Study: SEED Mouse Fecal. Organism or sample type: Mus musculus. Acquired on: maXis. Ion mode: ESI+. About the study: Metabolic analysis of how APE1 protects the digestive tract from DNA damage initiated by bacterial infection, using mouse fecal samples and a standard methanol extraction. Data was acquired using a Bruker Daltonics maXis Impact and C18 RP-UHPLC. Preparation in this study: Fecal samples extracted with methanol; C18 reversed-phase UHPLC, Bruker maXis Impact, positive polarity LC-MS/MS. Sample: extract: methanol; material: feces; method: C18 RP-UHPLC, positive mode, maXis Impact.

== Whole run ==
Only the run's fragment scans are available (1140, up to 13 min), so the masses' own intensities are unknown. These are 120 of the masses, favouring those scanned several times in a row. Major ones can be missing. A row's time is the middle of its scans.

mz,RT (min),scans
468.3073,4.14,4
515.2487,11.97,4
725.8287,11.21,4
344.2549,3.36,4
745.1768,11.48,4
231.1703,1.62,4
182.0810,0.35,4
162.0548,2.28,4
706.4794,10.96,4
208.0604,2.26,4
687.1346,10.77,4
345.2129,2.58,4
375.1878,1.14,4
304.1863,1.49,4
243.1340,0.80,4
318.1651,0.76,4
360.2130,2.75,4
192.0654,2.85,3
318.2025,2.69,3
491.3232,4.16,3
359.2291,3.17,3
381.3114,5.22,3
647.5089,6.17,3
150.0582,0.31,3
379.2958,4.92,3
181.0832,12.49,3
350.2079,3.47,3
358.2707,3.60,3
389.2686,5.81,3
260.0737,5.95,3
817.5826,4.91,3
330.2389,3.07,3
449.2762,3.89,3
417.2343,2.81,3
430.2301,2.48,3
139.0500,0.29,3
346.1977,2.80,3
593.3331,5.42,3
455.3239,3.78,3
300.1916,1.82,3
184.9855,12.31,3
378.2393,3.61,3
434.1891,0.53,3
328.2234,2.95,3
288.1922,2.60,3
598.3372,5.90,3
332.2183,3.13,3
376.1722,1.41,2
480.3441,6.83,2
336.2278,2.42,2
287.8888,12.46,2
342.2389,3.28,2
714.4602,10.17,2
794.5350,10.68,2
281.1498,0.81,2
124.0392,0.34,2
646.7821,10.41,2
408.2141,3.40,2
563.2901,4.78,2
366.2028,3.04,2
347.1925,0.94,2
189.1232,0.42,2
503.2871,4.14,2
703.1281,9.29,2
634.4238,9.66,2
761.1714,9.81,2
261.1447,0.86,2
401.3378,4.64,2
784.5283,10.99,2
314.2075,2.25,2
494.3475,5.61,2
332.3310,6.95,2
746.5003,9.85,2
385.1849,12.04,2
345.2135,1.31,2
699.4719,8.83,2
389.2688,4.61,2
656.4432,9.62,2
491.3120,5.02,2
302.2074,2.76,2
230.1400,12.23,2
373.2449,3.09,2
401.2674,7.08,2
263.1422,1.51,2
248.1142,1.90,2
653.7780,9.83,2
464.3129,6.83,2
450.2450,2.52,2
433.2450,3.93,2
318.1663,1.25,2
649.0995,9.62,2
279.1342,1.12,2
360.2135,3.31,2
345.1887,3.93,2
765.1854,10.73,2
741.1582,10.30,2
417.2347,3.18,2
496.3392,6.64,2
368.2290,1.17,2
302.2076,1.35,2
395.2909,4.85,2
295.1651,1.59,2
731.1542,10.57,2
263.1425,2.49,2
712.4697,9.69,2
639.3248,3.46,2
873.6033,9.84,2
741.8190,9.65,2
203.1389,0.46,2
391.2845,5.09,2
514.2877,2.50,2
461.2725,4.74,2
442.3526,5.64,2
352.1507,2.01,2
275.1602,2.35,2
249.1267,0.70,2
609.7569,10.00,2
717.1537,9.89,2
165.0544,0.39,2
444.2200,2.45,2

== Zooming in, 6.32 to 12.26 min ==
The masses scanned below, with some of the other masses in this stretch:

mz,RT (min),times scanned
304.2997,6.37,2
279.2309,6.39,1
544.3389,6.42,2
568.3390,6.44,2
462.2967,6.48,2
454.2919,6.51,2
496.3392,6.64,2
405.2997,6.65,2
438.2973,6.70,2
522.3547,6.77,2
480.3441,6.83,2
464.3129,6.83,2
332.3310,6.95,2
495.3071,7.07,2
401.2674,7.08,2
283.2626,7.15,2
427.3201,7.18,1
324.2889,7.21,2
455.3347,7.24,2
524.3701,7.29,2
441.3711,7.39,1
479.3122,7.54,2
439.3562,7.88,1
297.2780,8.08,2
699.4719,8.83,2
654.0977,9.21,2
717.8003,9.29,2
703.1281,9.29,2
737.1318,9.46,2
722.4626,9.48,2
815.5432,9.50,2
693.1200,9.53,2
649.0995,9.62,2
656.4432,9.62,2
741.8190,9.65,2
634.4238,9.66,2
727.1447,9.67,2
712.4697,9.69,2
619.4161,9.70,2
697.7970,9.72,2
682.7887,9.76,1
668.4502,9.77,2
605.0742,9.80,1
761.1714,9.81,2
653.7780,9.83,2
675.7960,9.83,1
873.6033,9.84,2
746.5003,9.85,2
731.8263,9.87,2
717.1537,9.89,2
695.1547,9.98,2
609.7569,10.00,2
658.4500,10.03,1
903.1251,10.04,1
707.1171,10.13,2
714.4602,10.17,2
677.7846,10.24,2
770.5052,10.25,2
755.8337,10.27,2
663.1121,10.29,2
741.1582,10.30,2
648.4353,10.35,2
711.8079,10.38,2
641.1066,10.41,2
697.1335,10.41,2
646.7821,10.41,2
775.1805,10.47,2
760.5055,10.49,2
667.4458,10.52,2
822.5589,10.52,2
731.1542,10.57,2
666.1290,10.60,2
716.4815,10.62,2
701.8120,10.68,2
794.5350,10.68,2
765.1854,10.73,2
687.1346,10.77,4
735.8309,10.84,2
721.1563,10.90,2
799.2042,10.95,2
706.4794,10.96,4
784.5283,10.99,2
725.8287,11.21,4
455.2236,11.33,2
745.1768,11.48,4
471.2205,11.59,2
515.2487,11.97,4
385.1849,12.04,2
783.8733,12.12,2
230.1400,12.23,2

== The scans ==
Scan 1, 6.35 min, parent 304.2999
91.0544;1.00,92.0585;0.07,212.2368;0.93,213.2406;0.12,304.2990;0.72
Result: [M]+ of C21H38N: Benzododecinium, CCCCCCCCCCCC[N+](C)(C)Cc1ccccc1, or an isomer much like it. (p = 0.95). Likely class: Benzene and substituted derivatives.
Peaks: 91.0544: C7H7+ | 212.2368: C14H30N+ loss of C7H8 | 304.2990: precursor

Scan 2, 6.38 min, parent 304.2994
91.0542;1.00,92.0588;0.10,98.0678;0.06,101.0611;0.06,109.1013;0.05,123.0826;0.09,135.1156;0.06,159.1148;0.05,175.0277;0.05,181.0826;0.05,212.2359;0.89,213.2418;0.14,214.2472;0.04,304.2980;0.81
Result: Composition C21H38N+; not identified further. A better scan would help confirm this.

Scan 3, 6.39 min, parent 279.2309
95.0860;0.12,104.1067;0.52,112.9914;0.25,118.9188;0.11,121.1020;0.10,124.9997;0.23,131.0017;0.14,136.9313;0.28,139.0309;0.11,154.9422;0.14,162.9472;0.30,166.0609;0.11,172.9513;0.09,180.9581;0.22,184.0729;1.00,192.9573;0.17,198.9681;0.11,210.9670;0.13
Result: Low-mass fragments fit 95.0860 C7H11+.

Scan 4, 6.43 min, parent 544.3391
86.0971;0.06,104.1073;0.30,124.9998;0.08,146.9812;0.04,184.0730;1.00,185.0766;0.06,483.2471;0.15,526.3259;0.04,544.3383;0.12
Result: Likely the lipid LPC 20:4 (C28H50NO7P, [M+H]+). (p = 0.88).
Peaks: 86.0971: C5H12N+ | 104.1073: C5H14NO+ | 124.9998: C2H6O4P+ | 184.0730: C5H15NO4P+ | 544.3383: precursor

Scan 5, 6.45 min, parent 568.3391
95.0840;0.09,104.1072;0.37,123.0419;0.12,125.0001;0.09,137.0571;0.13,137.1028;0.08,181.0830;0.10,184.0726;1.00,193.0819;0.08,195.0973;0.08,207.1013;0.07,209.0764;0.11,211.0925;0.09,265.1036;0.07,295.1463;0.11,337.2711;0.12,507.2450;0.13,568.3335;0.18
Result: Level 3: LPC 22:6 | C30H50NO7P | [M+H]+. The chain is known only by its carbons and double bonds.
Peaks: 104.1072: C5H14NO+ | 125.0001: C2H6O4P+ | 184.0726: C5H15NO4P+ | 207.1013: C12H15O3+ | 295.1463: C16H24O3P+ | 568.3335: precursor

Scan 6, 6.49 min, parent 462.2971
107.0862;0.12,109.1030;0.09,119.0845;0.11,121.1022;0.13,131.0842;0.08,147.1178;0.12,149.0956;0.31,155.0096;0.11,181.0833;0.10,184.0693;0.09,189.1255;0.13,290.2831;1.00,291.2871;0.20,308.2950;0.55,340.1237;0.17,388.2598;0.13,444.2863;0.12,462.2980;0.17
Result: Likely the lipid LPE O-18:3 (C23H44NO6P, [M+H]+). A better scan would help confirm this. (p = 0.81).
Peaks: 107.0862: C8H11+ | 119.0845: C9H11+ | 149.0956: C10H13O+ | 155.0096: C3H8O5P+ | 290.2831: C20H36N+ | 308.2950: C20H38NO+ | 388.2598: C20H39NO4P+ loss of C3H6O2 | 444.2863: C23H43NO5P+ loss of H2O | 462.2980: precursor

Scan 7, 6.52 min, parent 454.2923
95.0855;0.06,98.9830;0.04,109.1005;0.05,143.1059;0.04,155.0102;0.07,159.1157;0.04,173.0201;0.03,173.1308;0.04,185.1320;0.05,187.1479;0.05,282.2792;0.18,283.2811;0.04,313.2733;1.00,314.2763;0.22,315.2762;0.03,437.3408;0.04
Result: lysophosphatidylethanolamine; LPE 16:0; C21H44NO7P; [M+H]+.
Peaks: 95.0855: C7H11+ | 109.1005: C8H13+ | 143.1059: C8H15O2+ | 155.0102: C3H8O5P+ | 185.1320: C14H17+ | 187.1479: C14H19+ | 282.2792: C18H36NO+ | 313.2733: C19H37O3+

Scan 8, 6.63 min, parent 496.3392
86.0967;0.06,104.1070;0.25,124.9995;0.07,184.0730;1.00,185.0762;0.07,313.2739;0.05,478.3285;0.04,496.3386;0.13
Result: Lipid: LPC 16:0 (C24H50NO7P, [M+H]+).
Peaks: 86.0967: C5H12N+ | 104.1070: C5H14NO+ | 124.9995: C2H6O4P+ | 184.0730: C5H15NO4P+ | 313.2739: C19H37O3+ | 496.3386: precursor

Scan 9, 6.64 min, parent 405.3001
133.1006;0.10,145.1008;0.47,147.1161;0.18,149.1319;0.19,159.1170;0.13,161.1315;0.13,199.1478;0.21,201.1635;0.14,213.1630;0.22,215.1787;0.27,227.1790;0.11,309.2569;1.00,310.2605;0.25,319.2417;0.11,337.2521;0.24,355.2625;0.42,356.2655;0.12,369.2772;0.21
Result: Level 2: methyl (3alpha)-3-hydroxy-12-oxocholan-24-oate | C25H40O4 | [M+H]+ | COC(=O)CCC(C)C1CCC2C3CCC4CC(O)CCC4(C)C3CC(=O)C12C A positional isomer or stereoisomer could give the same spectrum.
Peaks: 133.1006: C10H13+ | 145.1008: C11H13+ | 147.1161: C11H15+ | 149.1319: C11H17+ | 159.1170: C12H15+ | 161.1315: C12H17+ | 199.1478: C15H19+ | 201.1635: C15H21+ | 213.1630: C16H21+ | 215.1787: C16H23+ | 227.1790: C17H23+ | 309.2569: C23H33+ | 319.2417: C24H31+ | 337.2521: C24H33O+ | 355.2625: C24H35O2+ | 369.2772: C25H37O2+ loss of 2 H2O

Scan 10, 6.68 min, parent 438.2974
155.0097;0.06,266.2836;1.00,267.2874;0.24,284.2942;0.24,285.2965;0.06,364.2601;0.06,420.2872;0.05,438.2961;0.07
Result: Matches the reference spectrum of LPE O-16:1: C21H44NO6P, ion [M+H]+.
Peaks: 155.0097: C3H8O5P+ | 266.2836: C18H36N+ | 284.2942: C18H38NO+ | 364.2601: C18H39NO4P+ loss of C3H6O2 | 420.2872: C21H43NO5P+ loss of H2O | 438.2961: precursor

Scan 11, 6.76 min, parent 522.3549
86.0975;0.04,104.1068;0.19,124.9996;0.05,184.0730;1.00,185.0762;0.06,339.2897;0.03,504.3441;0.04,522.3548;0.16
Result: lysophosphatidylcholine; LPC 18:1; C26H52NO7P; [M+H]+.
Peaks: 104.1068: C5H14NO+ | 124.9996: C2H6O4P+ | 184.0730: C5H15NO4P+ | 504.3441: C26H51NO6P+ loss of H2O | 522.3548: precursor

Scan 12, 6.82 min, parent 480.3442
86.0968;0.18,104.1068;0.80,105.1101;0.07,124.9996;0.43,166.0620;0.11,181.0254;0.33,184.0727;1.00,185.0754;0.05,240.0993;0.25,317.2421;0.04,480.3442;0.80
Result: Likely formula C24H50NO6P ([M+H]+, ion C24H51NO6P+). (p = 0.99).
Peaks: 86.0968: C5H12N+ | 104.1068: C5H14NO+ | 124.9996: C2H6O4P+ | 166.0620: C5H13NO3P+ | 181.0254: C5H10O5P+ | 184.0727: C5H15NO4P+ | 240.0993: C8H19NO5P+ | 480.3442: precursor

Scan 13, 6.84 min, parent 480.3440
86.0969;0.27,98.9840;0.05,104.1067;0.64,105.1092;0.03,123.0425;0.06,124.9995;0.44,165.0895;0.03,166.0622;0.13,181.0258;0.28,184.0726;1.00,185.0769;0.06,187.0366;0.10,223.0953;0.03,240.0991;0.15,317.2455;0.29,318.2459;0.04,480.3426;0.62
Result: [M+H]+ of C24H50NO6P. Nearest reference: LPC O-16:1; the fit is partial.
Peaks: 86.0969: C5H12N+ | 98.9840: H4O4P+ | 104.1067: C5H14NO+ | 124.9995: C2H6O4P+ | 166.0622: C5H13NO3P+ | 181.0258: C5H10O5P+ | 184.0726: C5H15NO4P+ | 240.0991: C8H19NO5P+ | 480.3426: precursor

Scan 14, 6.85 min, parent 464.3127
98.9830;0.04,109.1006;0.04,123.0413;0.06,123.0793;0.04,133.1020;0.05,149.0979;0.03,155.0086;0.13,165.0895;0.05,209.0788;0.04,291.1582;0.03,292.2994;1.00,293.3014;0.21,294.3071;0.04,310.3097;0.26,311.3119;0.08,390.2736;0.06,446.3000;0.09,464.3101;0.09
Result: Likely the lipid LPE O-18:2 (C23H46NO6P, [M+H]+). A better scan would help confirm this. (p = 0.71).
Peaks: 109.1006: C8H13+ | 133.1020: C10H13+ | 292.2994: C20H38N+ | 310.3097: C20H40NO+ | 464.3101: precursor

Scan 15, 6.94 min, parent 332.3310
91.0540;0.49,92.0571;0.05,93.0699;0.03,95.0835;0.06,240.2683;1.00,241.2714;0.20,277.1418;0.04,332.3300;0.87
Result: [M]+ of C23H42N: Benzyl-dimethyl-tetradecylammonium, CCCCCCCCCCCCCC[N+](C)(C)Cc1ccccc1, or an isomer much like it. (p = 0.97). Likely class: Benzene and substituted derivatives.
Peaks: 91.0540: C7H7+ | 240.2683: C16H34N+ loss of C7H8 | 332.3300: precursor

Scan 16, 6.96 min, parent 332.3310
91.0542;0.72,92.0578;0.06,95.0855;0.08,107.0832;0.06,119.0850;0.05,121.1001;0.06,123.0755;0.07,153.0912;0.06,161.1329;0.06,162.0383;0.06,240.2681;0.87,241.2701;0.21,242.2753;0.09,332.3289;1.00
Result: [M]+ of C23H42N: Benzyl-dimethyl-tetradecylammonium, CCCCCCCCCCCCCC[N+](C)(C)Cc1ccccc1, or an isomer much like it. (p = 0.94). Likely class: Benzene and substituted derivatives.
Peaks: 91.0542: C7H7+ | 95.0855: C7H11+ | 119.0850: C9H11+ | 121.1001: C9H13+ | 161.1329: C12H17+ | 240.2681: C16H34N+ loss of C7H8 | 332.3289: precursor

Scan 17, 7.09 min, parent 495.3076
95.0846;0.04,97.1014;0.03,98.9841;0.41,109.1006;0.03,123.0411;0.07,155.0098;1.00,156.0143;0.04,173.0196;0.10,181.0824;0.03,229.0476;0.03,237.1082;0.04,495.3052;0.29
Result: A weak lead: LPG O-18:2, C24H47O8P, [M+H]+. (p = 0.57).
Peaks: 98.9841: H4O4P+ | 155.0098: C3H8O5P+ | 495.3052: precursor

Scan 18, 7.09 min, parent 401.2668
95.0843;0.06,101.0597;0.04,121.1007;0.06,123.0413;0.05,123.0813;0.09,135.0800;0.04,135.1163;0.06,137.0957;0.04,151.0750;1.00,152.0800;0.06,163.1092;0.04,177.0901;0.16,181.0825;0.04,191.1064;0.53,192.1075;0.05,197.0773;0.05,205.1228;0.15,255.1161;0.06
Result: [M+H]+ of C25H36O4; best candidate, uncertain: 11'-carboxy-gamma-tocotrienol, CC(=CCCC1(C)CCc2cc(O)c(C)c(C)c2O1)CCC=C(C)CCC(=O)O. (p = 0.55).
Ranked candidates for C25H36O4 [M+H]+: 11'-carboxy-gamma-tocotrienol, CC(=CCCC1(C)CCc2cc(O)c(C)c(C)c2O1)CCC=C(C)CCC(=O)O, p=55% | not listed, p=45%
Peaks: 121.1007: C9H13+ | 123.0813: C8H11O+ | 135.0800: C9H11O+ | 135.1163: C10H15+ | 151.0750: C9H11O2+ | 177.0901: C11H13O2+ | 191.1064: C12H15O2+ | 205.1228: C13H17O2+

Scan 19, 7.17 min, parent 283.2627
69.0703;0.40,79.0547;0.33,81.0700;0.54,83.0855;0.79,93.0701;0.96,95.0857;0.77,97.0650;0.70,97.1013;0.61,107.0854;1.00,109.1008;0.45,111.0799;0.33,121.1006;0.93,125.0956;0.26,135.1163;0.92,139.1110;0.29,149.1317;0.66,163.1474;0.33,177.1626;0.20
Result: Composition C18H35O2+; not identified further. (p = 1.00).
Peaks: 69.0703: C5H9+ | 79.0547: C6H7+ | 81.0700: C6H9+ | 83.0855: C6H11+ | 93.0701: C7H9+ | 95.0857: C7H11+ | 97.0650: C6H9O+ | 97.1013: C7H13+ | 107.0854: C8H11+ | 109.1008: C8H13+ | 111.0799: C7H11O+ | 121.1006: C9H13+ | 125.0956: C8H13O+ | 135.1163: C10H15+ | 139.1110: C9H15O+ | 149.1317: C11H17+

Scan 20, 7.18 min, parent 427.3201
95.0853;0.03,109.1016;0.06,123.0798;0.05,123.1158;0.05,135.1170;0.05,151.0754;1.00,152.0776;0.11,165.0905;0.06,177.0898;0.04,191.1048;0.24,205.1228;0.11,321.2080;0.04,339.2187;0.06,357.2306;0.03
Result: Tentative composition C28H43O3+. (p = 0.82). Likely class: Prenol lipids.
Ranked candidates for C28H42O3 [M+H]+: 13'-Hydroxy-gamma-tocotrienol, CC(=CCCC(C)=CCCC(C)=CCCC1(C)CCc2cc(O)c(C)c(C)c2O1)CO, p=30% | not listed, p=70%
Peaks: 109.1016: C8H13+ | 123.0798: C8H11O+ | 123.1158: C9H15+ | 135.1170: C10H15+ | 151.0754: C9H11O2+ | 165.0905: C10H13O2+ | 205.1228: C13H17O2+

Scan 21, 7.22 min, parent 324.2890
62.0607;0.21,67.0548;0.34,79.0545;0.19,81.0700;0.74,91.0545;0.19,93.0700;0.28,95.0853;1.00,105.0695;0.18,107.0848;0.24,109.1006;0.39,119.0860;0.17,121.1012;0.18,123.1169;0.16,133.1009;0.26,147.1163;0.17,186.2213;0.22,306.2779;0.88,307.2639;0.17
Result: Composition C20H38NO2+; not identified further. (p = 1.00).
Peaks: 62.0607: C2H8NO+ | 67.0548: C5H7+ | 79.0545: C6H7+ | 81.0700: C6H9+ | 91.0545: C7H7+ | 93.0700: C7H9+ | 95.0853: C7H11+ | 105.0695: C8H9+ | 107.0848: C8H11+ | 109.1006: C8H13+ | 119.0860: C9H11+ | 121.1012: C9H13+ | 123.1169: C9H15+ | 133.1009: C10H13+ | 147.1163: C11H15+ | 186.2213: C12H28N+ | 306.2779: C20H36NO+ loss of H2O | 307.2639: C20H35O2+ loss of NH3

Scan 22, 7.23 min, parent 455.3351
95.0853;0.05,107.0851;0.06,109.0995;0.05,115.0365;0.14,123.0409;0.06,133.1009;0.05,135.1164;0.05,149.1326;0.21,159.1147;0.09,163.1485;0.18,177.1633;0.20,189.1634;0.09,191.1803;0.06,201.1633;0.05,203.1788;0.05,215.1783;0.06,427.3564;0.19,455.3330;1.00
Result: Likely formula C24H48O6 ([M+Na]+, ion C24H48NaO6+). A better scan would help confirm this. (p = 0.91).
Peaks: 95.0853: C7H11+ | 107.0851: C8H11+ | 115.0365: C3H8NaO3+ | 123.0409: C5H8NaO2+ | 133.1009: C10H13+ | 135.1164: C10H15+ | 149.1326: C11H17+ | 163.1485: C12H19+ | 177.1633: C13H21+ | 189.1634: C14H21+ | 201.1633: C15H21+ | 203.1788: C15H23+ | 215.1783: C16H23+ | 455.3330: precursor

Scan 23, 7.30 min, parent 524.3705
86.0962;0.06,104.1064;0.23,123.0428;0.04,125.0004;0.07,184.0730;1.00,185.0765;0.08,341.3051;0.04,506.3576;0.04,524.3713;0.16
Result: LPC 18:0, C26H54NO7P, [M+H]+; lysophosphatidylcholine by its class-specific fragments.
Peaks: 86.0962: C5H12N+ | 104.1064: C5H14NO+ | 125.0004: C2H6O4P+ | 184.0730: C5H15NO4P+ | 341.3051: C21H41O3+ | 524.3713: precursor

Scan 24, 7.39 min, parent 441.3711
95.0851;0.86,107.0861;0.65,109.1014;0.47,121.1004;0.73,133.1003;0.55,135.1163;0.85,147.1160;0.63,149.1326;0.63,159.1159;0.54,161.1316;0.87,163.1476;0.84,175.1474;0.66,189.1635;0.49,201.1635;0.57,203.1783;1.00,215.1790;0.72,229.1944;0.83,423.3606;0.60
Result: Composition C30H49O2+; not identified further. (p = 1.00).
Peaks: 95.0851: C7H11+ | 107.0861: C8H11+ | 109.1014: C8H13+ | 121.1004: C9H13+ | 133.1003: C10H13+ | 135.1163: C10H15+ | 147.1160: C11H15+ | 149.1326: C11H17+ | 159.1159: C12H15+ | 161.1316: C12H17+ | 163.1476: C12H19+ | 175.1474: C13H19+ | 189.1635: C14H21+ | 201.1635: C15H21+ | 203.1783: C15H23+ | 215.1790: C16H23+ | 229.1944: C17H25+ | 423.3606: C30H47O+ loss of H2O

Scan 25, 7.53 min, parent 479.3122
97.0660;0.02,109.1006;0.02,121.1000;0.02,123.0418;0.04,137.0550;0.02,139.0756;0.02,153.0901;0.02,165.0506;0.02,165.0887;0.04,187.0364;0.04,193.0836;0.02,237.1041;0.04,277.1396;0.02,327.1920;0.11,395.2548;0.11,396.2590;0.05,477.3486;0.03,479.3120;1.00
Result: Tentative composition C29H44NaO4+. (p = 0.54).
Ranked candidates for C29H44O4 [M+Na]+: CCCCCC(O)(CCCCC)CCCCCCCCC1=C(O)c2ccccc2C(=O)C1=O, p=16% | not listed, p=84%
Peaks: 109.1006: C8H13+ | 123.0418: C5H8NaO2+ | 139.0756: C8H11O2+ | 153.0901: C9H13O2+ | 165.0887: C8H14NaO2+ | 187.0364: C9H8NaO3+ | 193.0836: C9H14NaO3+ | 277.1396: C14H22NaO4+ | 327.1920: C19H28NaO3+ | 395.2548: C24H36NaO3+ loss of C5H8O | 479.3120: precursor

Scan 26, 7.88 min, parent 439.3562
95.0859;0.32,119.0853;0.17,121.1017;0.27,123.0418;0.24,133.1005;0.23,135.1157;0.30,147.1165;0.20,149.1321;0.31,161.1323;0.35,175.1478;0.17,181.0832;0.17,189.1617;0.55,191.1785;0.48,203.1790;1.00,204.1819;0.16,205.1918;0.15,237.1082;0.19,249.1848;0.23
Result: Composition C30H47O2+; not identified further. (p = 1.00).
Ranked candidates for C30H48O3 [M+H-H2O]+: Oleanolic acid, CC1(C)CCC2(C(=O)O)CCC3(C)C(=CCC4C5(C)CCC(O)C(C)(C)C5CCC43C)C2C1, p=7% | Pyrocincholic acid methyl ester, COC(=O)C12CCC3=C(CCC4C3(C)CCC3C(C)(C)C(O)CCC43C)C1CC(C)(C)CC2, p=3% | not listed, p=90%
Peaks: 95.0859: C7H11+ | 119.0853: C9H11+ | 121.1017: C9H13+ | 133.1005: C10H13+ | 147.1165: C11H15+ | 149.1321: C11H17+ | 161.1323: C12H17+ | 175.1478: C13H19+ | 191.1785: C14H23+ | 203.1790: C15H23+ | 249.1848: C16H25O2+

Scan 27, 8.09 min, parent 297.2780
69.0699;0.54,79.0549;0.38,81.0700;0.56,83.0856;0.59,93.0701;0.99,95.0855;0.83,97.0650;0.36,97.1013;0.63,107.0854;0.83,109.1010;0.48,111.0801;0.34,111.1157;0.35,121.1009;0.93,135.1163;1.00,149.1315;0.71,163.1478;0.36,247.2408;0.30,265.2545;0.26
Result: Likely formula C19H36O2 ([M+H]+, ion C19H37O2+). (p = 0.81).
Peaks: 69.0699: C5H9+ | 79.0549: C6H7+ | 81.0700: C6H9+ | 83.0856: C6H11+ | 93.0701: C7H9+ | 95.0855: C7H11+ | 97.0650: C6H9O+ | 97.1013: C7H13+ | 107.0854: C8H11+ | 109.1010: C8H13+ | 111.0801: C7H11O+ | 121.1009: C9H13+ | 135.1163: C10H15+ | 149.1315: C11H17+ | 163.1478: C12H19+ | 247.2408: C18H31+

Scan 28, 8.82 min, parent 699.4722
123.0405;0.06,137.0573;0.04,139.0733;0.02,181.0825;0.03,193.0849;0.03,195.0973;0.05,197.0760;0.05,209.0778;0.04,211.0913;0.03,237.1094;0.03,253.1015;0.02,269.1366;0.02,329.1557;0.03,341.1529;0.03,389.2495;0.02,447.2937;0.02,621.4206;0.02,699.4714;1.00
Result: Unassigned.

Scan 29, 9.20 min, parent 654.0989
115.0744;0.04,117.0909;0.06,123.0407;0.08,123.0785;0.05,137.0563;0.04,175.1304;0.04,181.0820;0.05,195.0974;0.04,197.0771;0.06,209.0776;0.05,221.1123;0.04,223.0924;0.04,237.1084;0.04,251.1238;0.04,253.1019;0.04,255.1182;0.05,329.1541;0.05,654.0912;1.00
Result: Low-mass fragments fit 117.0909 C6H13O2+.

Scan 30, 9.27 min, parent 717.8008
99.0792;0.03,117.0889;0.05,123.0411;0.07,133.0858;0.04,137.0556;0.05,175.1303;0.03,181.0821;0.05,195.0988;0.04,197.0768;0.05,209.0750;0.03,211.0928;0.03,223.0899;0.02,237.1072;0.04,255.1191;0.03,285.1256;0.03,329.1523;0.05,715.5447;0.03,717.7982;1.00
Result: Low-mass fragments fit 133.0858 C6H13O3+.

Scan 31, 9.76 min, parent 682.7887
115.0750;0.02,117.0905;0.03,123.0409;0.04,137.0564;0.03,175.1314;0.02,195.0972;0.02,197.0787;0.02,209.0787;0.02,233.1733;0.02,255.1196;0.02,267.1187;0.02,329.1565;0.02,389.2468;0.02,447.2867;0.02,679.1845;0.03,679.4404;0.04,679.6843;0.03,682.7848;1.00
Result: No confident match or formula.

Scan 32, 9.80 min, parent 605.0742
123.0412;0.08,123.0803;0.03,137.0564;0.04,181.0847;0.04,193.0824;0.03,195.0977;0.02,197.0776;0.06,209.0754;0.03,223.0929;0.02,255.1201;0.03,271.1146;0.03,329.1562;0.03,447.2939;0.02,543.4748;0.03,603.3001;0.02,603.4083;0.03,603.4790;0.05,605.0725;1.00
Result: Low-mass fragments fit 123.0803 C8H11O+.

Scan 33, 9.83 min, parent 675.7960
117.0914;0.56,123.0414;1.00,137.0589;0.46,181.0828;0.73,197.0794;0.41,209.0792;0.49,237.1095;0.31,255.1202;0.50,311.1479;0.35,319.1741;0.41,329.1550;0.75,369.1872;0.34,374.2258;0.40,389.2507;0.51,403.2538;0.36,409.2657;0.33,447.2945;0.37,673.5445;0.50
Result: Low-mass fragments fit 117.0914 C6H13O2+.

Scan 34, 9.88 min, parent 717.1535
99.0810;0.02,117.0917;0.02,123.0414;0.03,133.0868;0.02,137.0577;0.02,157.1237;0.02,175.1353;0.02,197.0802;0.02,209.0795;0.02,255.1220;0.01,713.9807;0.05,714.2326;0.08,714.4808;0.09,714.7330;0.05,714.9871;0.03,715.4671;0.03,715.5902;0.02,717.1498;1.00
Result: Low-mass fragments fit 117.0917 C6H13O2+, 99.0810 C6H11O+.

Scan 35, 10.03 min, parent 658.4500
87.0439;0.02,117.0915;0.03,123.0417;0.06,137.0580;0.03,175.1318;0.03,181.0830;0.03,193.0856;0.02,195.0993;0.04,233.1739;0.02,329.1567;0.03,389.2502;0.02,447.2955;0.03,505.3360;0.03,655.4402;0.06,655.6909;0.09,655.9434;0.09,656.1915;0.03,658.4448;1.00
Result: Low-mass fragments fit 117.0915 C6H13O2+, 87.0439 C4H7O2+.

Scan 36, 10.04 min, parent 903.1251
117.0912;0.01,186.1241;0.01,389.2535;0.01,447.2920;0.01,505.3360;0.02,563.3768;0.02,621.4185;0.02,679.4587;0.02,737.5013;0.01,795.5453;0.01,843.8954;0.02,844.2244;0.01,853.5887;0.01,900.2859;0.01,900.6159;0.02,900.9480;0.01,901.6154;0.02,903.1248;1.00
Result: Low-mass fragments fit 117.0912 C6H13O2+.

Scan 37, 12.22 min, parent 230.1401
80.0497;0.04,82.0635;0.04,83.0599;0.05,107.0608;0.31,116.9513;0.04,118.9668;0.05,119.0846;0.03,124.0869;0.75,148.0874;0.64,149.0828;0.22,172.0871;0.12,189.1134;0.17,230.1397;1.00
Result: Composition C12H16N5+; not identified further. (p = 1.00).
Peaks: 80.0497: C5H6N+ | 83.0599: C4H7N2+ | 107.0608: C6H7N2+ | 119.0846: C9H11+ | 124.0869: C6H10N3+ | 148.0874: C8H10N3+ loss of C4H6N2 | 149.0828: C7H9N4+ loss of C5H7N | 172.0871: C10H10N3+ loss of C2H6N2 | 189.1134: C10H13N4+ loss of C2H3N | 230.1397: precursor

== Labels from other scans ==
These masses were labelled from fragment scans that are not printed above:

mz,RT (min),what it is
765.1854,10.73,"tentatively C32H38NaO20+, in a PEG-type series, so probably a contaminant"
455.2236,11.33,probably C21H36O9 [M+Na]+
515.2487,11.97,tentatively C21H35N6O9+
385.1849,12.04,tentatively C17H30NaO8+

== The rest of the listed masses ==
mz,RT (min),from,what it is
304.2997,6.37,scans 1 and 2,"Benzododecinium or an isomer, C21H38N [M]+, usually a lab contaminant"
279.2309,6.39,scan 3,unknown
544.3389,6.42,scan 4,"likely LPC 20:4, C28H50NO7P [M+H]+"
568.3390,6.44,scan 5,"LPC 22:6, C30H50NO7P [M+H]+"
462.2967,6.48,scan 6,"likely LPE O-18:3, C23H44NO6P [M+H]+"
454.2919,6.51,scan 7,"LPE 16:0, C21H44NO7P [M+H]+"
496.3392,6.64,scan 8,"LPC 16:0, C24H50NO7P [M+H]+"
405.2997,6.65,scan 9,"putatively methyl (3alpha)-3-hydroxy-12-oxocholan-24-oate, C25H40O4 [M+H]+"
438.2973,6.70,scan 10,"putatively LPE O-16:1, C21H44NO6P [M+H]+"
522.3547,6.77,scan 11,"LPC 18:1, C26H52NO7P [M+H]+"
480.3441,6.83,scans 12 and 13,"tentatively LPC O-16:1 or an isomer, C24H50NO6P [M+H]+"
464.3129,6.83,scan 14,"likely LPE O-18:2, C23H46NO6P [M+H]+"
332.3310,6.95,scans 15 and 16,"Benzyl-dimethyl-tetradecylammonium or an isomer, C23H42N [M]+, usually a lab contaminant"
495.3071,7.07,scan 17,"tentatively LPG O-18:2, C24H47O8P [M+H]+"
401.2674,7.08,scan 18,"tentatively 11'-carboxy-gamma-tocotrienol, C25H36O4 [M+H]+"
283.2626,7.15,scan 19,C18H35O2+
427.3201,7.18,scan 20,tentatively C28H43O3+
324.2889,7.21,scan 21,C20H38NO2+
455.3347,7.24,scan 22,probably C24H48O6 [M+Na]+
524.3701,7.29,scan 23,"LPC 18:0, C26H54NO7P [M+H]+"
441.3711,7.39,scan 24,C30H49O2+
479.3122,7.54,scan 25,tentatively C29H44NaO4+
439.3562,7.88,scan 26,C30H47O2+
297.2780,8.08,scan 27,probably C19H36O2 [M+H]+
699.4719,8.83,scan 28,unknown
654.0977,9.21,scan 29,unknown
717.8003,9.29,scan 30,unknown
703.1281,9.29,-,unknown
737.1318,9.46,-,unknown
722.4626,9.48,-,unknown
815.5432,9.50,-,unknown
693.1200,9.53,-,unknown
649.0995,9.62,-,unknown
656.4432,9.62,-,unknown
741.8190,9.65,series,"probably a PEG-type polymer or detergent, one of a series 44.026 Da apart in neutral mass"
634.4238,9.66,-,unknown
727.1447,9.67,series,"probably a PEG-type polymer or detergent, one of a series 44.026 Da apart in neutral mass"
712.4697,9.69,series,"probably a PEG-type polymer or detergent, one of a series 44.026 Da apart in neutral mass"
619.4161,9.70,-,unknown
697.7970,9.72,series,"probably a PEG-type polymer or detergent, one of a series 44.026 Da apart in neutral mass"
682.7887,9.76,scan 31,unknown
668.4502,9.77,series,"probably a PEG-type polymer or detergent, one of a series 44.026 Da apart in neutral mass"
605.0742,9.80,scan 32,unknown
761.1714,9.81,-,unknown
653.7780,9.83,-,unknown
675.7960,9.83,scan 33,unknown
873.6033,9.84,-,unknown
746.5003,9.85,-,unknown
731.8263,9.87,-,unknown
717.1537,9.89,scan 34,unknown
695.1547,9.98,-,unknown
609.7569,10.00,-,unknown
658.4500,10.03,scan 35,unknown
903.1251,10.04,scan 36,unknown
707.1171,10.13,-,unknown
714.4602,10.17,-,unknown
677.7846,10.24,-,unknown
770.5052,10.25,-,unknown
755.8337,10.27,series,"probably a PEG-type polymer or detergent, one of a series 44.026 Da apart in neutral mass"
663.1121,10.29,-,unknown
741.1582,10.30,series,"probably a PEG-type polymer or detergent, one of a series 44.026 Da apart in neutral mass"
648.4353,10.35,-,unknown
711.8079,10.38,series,"probably a PEG-type polymer or detergent, one of a series 44.026 Da apart in neutral mass"
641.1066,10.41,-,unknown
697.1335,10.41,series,"probably a PEG-type polymer or detergent, one of a series 44.026 Da apart in neutral mass"
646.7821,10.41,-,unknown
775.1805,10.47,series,"probably a PEG-type polymer or detergent, one of a series 44.026 Da apart in neutral mass"
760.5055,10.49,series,"probably a PEG-type polymer or detergent, one of a series 44.026 Da apart in neutral mass"
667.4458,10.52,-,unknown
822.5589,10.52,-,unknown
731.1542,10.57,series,"probably a PEG-type polymer or detergent, one of a series 44.026 Da apart in neutral mass"
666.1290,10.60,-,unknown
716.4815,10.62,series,"probably a PEG-type polymer or detergent, one of a series 44.026 Da apart in neutral mass"
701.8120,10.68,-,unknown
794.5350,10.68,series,"probably a PEG-type polymer or detergent, one of a series 44.026 Da apart in neutral mass"
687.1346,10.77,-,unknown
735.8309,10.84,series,"probably a PEG-type polymer or detergent, one of a series 44.026 Da apart in neutral mass"
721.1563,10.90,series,"probably a PEG-type polymer or detergent, one of a series 44.026 Da apart in neutral mass"
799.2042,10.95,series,"probably a PEG-type polymer or detergent, one of a series 44.026 Da apart in neutral mass"
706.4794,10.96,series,"probably a PEG-type polymer or detergent, one of a series 44.026 Da apart in neutral mass"
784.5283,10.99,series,"probably a PEG-type polymer or detergent, one of a series 44.026 Da apart in neutral mass"
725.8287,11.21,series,"probably a PEG-type polymer or detergent, one of a series 44.026 Da apart in neutral mass"
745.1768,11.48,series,"probably a PEG-type polymer or detergent, one of a series 44.026 Da apart in neutral mass"
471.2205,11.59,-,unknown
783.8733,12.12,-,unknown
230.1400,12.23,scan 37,C12H16N5+